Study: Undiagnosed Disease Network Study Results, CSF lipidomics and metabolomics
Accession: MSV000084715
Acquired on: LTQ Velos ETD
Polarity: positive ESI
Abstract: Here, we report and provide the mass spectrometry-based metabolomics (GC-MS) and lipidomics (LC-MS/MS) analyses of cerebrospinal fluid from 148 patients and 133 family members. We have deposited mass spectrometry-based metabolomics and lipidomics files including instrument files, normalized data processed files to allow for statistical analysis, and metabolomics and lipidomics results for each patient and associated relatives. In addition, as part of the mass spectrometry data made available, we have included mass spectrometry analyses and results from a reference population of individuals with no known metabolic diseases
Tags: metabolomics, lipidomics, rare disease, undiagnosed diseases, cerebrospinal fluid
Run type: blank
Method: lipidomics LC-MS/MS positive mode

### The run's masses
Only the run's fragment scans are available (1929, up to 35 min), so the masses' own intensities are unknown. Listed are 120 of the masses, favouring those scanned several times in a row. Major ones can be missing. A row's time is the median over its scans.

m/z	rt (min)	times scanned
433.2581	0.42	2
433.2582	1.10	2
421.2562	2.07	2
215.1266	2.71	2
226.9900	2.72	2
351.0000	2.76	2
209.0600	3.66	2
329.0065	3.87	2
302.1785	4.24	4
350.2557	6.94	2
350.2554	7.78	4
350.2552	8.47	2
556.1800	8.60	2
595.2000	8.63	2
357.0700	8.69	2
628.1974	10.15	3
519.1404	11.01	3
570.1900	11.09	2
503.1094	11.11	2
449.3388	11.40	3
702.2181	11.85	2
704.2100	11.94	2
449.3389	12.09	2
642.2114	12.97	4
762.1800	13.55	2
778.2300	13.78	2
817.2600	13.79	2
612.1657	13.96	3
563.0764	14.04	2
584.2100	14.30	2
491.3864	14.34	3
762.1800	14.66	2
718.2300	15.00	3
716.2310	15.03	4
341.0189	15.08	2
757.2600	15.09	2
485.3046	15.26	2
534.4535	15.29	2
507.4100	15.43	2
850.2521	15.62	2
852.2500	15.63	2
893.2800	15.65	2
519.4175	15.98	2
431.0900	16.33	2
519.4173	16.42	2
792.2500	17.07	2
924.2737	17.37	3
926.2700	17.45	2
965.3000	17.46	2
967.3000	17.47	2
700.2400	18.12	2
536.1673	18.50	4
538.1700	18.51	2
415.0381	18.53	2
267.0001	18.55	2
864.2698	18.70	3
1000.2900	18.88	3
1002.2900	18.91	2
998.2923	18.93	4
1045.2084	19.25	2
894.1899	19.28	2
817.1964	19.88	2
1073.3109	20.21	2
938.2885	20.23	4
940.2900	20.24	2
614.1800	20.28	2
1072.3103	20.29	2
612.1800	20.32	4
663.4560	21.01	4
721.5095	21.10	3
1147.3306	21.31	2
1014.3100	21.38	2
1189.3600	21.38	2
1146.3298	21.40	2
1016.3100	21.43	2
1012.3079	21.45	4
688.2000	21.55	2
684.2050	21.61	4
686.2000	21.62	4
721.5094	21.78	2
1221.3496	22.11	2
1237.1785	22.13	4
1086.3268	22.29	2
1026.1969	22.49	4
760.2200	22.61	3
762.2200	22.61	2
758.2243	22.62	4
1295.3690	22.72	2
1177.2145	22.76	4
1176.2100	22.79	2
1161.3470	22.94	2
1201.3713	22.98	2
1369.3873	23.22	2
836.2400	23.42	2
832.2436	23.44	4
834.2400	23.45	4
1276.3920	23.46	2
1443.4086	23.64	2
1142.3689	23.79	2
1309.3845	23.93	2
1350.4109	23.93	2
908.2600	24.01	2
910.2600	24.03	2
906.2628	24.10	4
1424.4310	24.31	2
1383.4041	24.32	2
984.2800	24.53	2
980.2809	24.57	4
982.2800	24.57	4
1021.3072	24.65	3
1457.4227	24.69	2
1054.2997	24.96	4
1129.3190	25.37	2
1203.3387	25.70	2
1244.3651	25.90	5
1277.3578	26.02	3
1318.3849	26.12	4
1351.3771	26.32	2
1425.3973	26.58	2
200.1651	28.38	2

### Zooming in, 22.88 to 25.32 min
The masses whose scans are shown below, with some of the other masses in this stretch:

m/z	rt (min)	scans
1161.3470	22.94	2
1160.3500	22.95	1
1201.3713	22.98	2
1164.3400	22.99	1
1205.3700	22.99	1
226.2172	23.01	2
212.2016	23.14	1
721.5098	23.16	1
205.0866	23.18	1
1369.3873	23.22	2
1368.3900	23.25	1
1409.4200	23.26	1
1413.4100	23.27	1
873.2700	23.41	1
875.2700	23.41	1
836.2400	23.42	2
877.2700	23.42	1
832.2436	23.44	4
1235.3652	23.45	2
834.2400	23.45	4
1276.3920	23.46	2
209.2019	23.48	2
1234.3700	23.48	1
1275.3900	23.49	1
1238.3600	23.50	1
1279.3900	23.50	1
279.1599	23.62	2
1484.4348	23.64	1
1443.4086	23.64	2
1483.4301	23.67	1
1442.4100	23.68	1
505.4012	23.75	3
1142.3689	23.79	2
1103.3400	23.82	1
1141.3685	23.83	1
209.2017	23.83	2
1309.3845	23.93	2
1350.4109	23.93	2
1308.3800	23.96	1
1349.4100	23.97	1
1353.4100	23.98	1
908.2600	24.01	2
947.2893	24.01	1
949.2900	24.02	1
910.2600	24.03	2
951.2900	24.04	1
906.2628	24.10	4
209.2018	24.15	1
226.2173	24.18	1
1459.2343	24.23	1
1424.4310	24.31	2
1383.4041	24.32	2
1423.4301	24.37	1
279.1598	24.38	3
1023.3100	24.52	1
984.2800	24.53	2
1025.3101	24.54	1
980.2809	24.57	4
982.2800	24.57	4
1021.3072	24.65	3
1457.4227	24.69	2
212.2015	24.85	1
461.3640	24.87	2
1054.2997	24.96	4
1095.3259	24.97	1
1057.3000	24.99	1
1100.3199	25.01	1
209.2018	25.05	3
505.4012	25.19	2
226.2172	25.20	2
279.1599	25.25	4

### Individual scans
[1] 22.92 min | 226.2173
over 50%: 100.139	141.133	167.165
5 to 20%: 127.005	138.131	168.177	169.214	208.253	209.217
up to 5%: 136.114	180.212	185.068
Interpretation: Tentative composition C14H28NO+. This scan alone may not settle the call.

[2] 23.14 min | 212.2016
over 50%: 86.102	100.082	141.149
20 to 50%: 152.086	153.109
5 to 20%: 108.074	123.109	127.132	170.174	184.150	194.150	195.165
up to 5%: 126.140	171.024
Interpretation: Tentative composition C13H26NO+. This scan alone may not settle the call.

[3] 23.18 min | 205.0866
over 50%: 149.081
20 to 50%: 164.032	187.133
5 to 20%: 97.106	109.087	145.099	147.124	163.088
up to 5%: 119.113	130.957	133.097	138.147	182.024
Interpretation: Tentative composition C12H13O3+. This scan alone may not settle the call. Some main peaks are unassigned, so the spectrum may be mixed.

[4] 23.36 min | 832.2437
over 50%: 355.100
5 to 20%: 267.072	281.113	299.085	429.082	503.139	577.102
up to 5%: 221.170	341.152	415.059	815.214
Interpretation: Reads as siloxane background ion. This scan alone may not settle the call.

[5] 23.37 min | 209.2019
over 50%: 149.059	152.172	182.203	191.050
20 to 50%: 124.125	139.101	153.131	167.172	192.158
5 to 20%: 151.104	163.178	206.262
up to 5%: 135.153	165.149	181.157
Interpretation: Ion formula C13H25N2+; adduct and structure open. This scan alone may not settle the call.

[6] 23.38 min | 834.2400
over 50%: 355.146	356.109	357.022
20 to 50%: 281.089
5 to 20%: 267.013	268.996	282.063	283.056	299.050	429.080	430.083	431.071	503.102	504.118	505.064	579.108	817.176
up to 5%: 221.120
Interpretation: Reads as siloxane background ion. This scan alone may not settle the call.

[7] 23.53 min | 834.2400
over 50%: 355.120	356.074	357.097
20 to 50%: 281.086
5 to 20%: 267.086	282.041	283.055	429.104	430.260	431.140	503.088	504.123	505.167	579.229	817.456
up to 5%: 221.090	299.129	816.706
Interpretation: Reads as siloxane background ion. This scan alone may not settle the call.

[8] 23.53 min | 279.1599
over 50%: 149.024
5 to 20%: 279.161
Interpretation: C16H23O4+; most likely C16H22O4 as [M+H]+. No structure assigned. Likely class: Benzene and substituted derivatives.
Chance of each structure for C16H22O4 [M+H]+: Octyl hydrogen phthalate, CCCCCCCCOC(=O)c1ccccc1C(=O)O (0.25); Diisobutyl phthalate, CC(C)COC(=O)c1ccccc1C(=O)OCC(C)C (0.05); Dibutyl phthalate, CCCCOC(=O)c1ccccc1C(=O)OCCCC (0.05); none of these (0.65)
Fragment ions: 149.024: C8H5O3+; 279.161: C16H23O4+ (precursor)

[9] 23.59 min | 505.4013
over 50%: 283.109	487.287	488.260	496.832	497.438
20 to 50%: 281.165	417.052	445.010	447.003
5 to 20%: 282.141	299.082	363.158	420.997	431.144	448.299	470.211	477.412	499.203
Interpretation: Tentative composition C30H53N2O4+. This scan alone may not settle the call. Some main peaks are unassigned, so the spectrum may be mixed.

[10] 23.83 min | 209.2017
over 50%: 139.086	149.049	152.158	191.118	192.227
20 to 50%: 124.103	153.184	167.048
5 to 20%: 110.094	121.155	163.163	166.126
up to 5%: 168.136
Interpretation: Ion formula C13H25N2+; adduct and structure open. This scan alone may not settle the call.

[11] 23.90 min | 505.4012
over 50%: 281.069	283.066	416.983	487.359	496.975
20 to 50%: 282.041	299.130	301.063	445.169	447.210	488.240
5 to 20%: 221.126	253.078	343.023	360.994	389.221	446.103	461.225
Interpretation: Tentative composition C30H53N2O4+. This scan alone may not settle the call. Some main peaks are unassigned, so the spectrum may be mixed.

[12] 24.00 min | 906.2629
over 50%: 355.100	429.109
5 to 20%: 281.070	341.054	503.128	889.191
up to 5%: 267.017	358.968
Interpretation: Reads as siloxane background ion. This scan alone may not settle the call.

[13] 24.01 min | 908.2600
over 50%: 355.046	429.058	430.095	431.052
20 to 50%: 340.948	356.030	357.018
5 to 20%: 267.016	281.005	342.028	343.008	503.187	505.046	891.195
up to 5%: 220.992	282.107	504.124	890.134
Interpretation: Reads as siloxane background ion. This scan alone may not settle the call.

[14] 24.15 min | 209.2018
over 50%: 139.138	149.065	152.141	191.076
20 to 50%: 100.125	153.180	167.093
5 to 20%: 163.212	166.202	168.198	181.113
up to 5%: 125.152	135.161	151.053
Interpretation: Ion formula C13H25N2+; adduct and structure open. This scan alone may not settle the call.

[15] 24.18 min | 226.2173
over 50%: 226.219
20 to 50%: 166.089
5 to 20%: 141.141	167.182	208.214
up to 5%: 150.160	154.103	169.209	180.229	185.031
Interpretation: Tentative composition C14H28NO+. This scan alone may not settle the call.

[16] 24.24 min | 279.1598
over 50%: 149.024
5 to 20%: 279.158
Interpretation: C16H23O4+; most likely C16H22O4 as [M+H]+. No structure assigned. Likely class: Benzene and substituted derivatives. This scan alone may not settle the call.
Chance of each structure for C16H22O4 [M+H]+: Dibutyl phthalate, CCCCOC(=O)c1ccccc1C(=O)OCCCC (0.27); Diisobutyl phthalate, CC(C)COC(=O)c1ccccc1C(=O)OCC(C)C (0.06); Octyl hydrogen phthalate, CCCCCCCCOC(=O)c1ccccc1C(=O)O (0.06); none of these (0.61)
Fragment ions: 149.024: C8H5O3+; 279.158: C16H23O4+ (precursor)

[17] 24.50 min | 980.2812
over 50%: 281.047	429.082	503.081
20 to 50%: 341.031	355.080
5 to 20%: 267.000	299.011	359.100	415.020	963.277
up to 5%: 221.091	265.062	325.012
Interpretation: Reads as siloxane background ion. This scan alone may not settle the call.

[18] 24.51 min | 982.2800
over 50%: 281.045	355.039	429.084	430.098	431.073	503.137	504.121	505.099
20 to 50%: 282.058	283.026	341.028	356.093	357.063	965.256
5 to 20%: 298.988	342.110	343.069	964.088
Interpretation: Reads as siloxane background ion. This scan alone may not settle the call.

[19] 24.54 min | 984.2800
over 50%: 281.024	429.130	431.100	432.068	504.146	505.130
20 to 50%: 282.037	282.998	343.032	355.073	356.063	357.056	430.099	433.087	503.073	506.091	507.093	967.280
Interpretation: Reads as siloxane background ion. This scan alone may not settle the call.

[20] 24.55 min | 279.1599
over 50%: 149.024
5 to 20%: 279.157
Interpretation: C16H23O4+; most likely C16H22O4 as [M+H]+. No structure assigned. Likely class: Benzene and substituted derivatives.
Chance of each structure for C16H22O4 [M+H]+: Octyl hydrogen phthalate, CCCCCCCCOC(=O)c1ccccc1C(=O)O (0.25); Diisobutyl phthalate, CC(C)COC(=O)c1ccccc1C(=O)OCC(C)C (0.05); Dibutyl phthalate, CCCCOC(=O)c1ccccc1C(=O)OCCCC (0.05); none of these (0.65)
Fragment ions: 149.024: C8H5O3+; 279.157: C16H23O4+ (precursor)

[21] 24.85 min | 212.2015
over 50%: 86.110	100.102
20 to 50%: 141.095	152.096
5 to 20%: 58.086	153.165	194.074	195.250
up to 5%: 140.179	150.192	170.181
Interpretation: Ion formula C13H26NO+; adduct and structure open. This scan alone may not settle the call.

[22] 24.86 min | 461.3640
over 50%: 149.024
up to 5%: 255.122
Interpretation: C29H49O4+; most likely C29H48O4 as [M+H]+. No structure assigned. This scan alone may not settle the call.
Chance of each structure for C29H48O4 [M+H]+: 1-O-decyl 2-O-undecyl benzene-1,2-dicarboxylate, CCCCCCCCCCCOC(=O)c1ccccc1C(=O)OCCCCCCCCCC (0.21); 2-henicosoxycarbonylbenzoic acid, CCCCCCCCCCCCCCCCCCCCCOC(=O)c1ccccc1C(=O)O (0.10); none of these (0.69)
Fragment ions: 149.024: C8H5O3+

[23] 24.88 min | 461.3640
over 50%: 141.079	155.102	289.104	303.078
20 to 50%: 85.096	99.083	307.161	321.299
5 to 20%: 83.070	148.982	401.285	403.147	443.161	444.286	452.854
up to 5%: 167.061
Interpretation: Tentative composition C29H49O4+. This scan alone may not settle the call. Some main peaks are unassigned, so the spectrum may be mixed.

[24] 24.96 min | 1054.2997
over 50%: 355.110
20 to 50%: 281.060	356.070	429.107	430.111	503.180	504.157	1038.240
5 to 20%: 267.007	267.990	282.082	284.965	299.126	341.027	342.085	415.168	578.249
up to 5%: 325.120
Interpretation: Reads as siloxane background ion. This scan alone may not settle the call.

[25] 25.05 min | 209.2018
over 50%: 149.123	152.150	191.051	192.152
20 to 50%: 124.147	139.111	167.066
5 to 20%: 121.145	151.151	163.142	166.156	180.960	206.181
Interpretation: Ion formula C13H25N2+; adduct and structure open. This scan alone may not settle the call.

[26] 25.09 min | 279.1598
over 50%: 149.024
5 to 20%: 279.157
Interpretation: C16H23O4+; most likely C16H22O4 as [M+H]+. No structure assigned. Likely class: Benzene and substituted derivatives.
Chance of each structure for C16H22O4 [M+H]+: Octyl hydrogen phthalate, CCCCCCCCOC(=O)c1ccccc1C(=O)O (0.25); Diisobutyl phthalate, CC(C)COC(=O)c1ccccc1C(=O)OCC(C)C (0.05); Dibutyl phthalate, CCCCOC(=O)c1ccccc1C(=O)OCCCC (0.05); none of these (0.65)
Fragment ions: 149.024: C8H5O3+; 279.157: C16H23O4+ (precursor)

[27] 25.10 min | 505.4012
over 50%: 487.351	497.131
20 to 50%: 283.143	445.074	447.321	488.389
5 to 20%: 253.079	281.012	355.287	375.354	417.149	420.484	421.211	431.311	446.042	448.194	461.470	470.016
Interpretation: Tentative composition C30H53N2O4+. This scan alone may not settle the call.

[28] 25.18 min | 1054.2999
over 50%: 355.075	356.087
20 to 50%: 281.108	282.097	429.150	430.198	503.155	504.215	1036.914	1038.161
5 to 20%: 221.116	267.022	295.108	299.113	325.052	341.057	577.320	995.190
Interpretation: Reads as siloxane background ion. This scan alone may not settle the call.

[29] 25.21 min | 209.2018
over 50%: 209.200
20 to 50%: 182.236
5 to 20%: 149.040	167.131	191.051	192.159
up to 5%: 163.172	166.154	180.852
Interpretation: Ion formula C13H25N2+; adduct and structure open. This scan alone may not settle the call.

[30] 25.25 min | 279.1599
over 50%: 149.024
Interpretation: C16H23O4+; most likely C16H22O4 as [M+H]+. No structure assigned. Likely class: Benzene and substituted derivatives.
Chance of each structure for C16H22O4 [M+H]+: Dibutyl phthalate, CCCCOC(=O)c1ccccc1C(=O)OCCCC (0.26); Diisobutyl phthalate, CC(C)COC(=O)c1ccccc1C(=O)OCC(C)C (0.05); Octyl hydrogen phthalate, CCCCCCCCOC(=O)c1ccccc1C(=O)O (0.05); none of these (0.64)
Fragment ions: 149.024: C8H5O3+

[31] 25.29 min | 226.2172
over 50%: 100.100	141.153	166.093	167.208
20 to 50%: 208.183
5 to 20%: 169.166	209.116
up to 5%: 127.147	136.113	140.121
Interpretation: Tentative composition C14H28NO+. This scan alone may not settle the call.

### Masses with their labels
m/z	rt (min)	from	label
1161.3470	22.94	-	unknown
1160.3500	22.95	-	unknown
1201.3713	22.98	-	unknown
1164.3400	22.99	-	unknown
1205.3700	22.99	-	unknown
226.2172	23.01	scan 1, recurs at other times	tentatively C14H28NO+ (perhaps background, or a peak's tail)
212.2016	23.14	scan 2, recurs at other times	tentatively C13H26NO+ (perhaps background, or a peak's tail)
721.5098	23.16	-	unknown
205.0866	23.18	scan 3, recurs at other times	tentatively C12H13O3+ (the spectrum may be mixed) (perhaps background, or a peak's tail)
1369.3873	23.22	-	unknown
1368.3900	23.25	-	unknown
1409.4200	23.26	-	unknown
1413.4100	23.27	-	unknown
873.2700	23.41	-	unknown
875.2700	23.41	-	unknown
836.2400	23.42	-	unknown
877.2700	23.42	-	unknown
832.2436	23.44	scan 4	probably a siloxane background ion
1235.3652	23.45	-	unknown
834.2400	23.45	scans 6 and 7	probably a siloxane background ion
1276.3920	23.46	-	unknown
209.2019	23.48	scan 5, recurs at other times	probably C13H25N2+ (perhaps background, or a peak's tail)
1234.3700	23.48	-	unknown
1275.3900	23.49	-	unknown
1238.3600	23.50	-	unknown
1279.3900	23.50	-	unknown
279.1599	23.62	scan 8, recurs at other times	probably C16H22O4 [M+H]+ (perhaps background, or a peak's tail)
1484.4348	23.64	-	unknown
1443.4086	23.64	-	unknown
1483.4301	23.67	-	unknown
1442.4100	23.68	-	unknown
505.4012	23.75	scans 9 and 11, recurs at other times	tentatively C30H53N2O4+ (the spectrum may be mixed) (perhaps background, or a peak's tail)
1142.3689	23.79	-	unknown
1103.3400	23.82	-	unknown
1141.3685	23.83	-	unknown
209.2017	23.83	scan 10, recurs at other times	probably C13H25N2+ (perhaps background, or a peak's tail)
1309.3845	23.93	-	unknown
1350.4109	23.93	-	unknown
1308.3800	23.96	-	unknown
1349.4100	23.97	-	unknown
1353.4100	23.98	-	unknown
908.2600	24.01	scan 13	probably a siloxane background ion
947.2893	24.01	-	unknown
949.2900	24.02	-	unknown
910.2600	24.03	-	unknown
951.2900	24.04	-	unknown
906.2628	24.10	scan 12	probably a siloxane background ion
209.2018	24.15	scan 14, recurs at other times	probably C13H25N2+ (perhaps background, or a peak's tail)
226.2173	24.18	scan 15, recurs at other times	tentatively C14H28NO+ (perhaps background, or a peak's tail)
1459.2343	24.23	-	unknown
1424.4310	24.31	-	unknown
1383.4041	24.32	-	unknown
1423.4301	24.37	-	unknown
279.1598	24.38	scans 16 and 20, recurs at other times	probably C16H22O4 [M+H]+ (perhaps background, or a peak's tail)
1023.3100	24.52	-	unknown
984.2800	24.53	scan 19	probably a siloxane background ion
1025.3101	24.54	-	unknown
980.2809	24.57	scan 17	probably a siloxane background ion
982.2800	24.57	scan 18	probably a siloxane background ion
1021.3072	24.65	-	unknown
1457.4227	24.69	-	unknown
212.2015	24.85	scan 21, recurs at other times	probably C13H26NO+ (perhaps background, or a peak's tail)
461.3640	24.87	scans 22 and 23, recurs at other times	probably C29H48O4 [M+H]+ (perhaps background, or a peak's tail)
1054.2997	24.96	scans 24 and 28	probably a siloxane background ion
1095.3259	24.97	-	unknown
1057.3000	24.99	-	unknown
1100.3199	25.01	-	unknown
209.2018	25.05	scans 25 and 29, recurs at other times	probably C13H25N2+ (perhaps background, or a peak's tail)
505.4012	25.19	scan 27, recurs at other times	tentatively C30H53N2O4+ (perhaps background, or a peak's tail)
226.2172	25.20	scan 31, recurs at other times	tentatively C14H28NO+ (perhaps background, or a peak's tail)
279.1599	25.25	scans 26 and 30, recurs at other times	probably C16H22O4 [M+H]+ (perhaps background, or a peak's tail)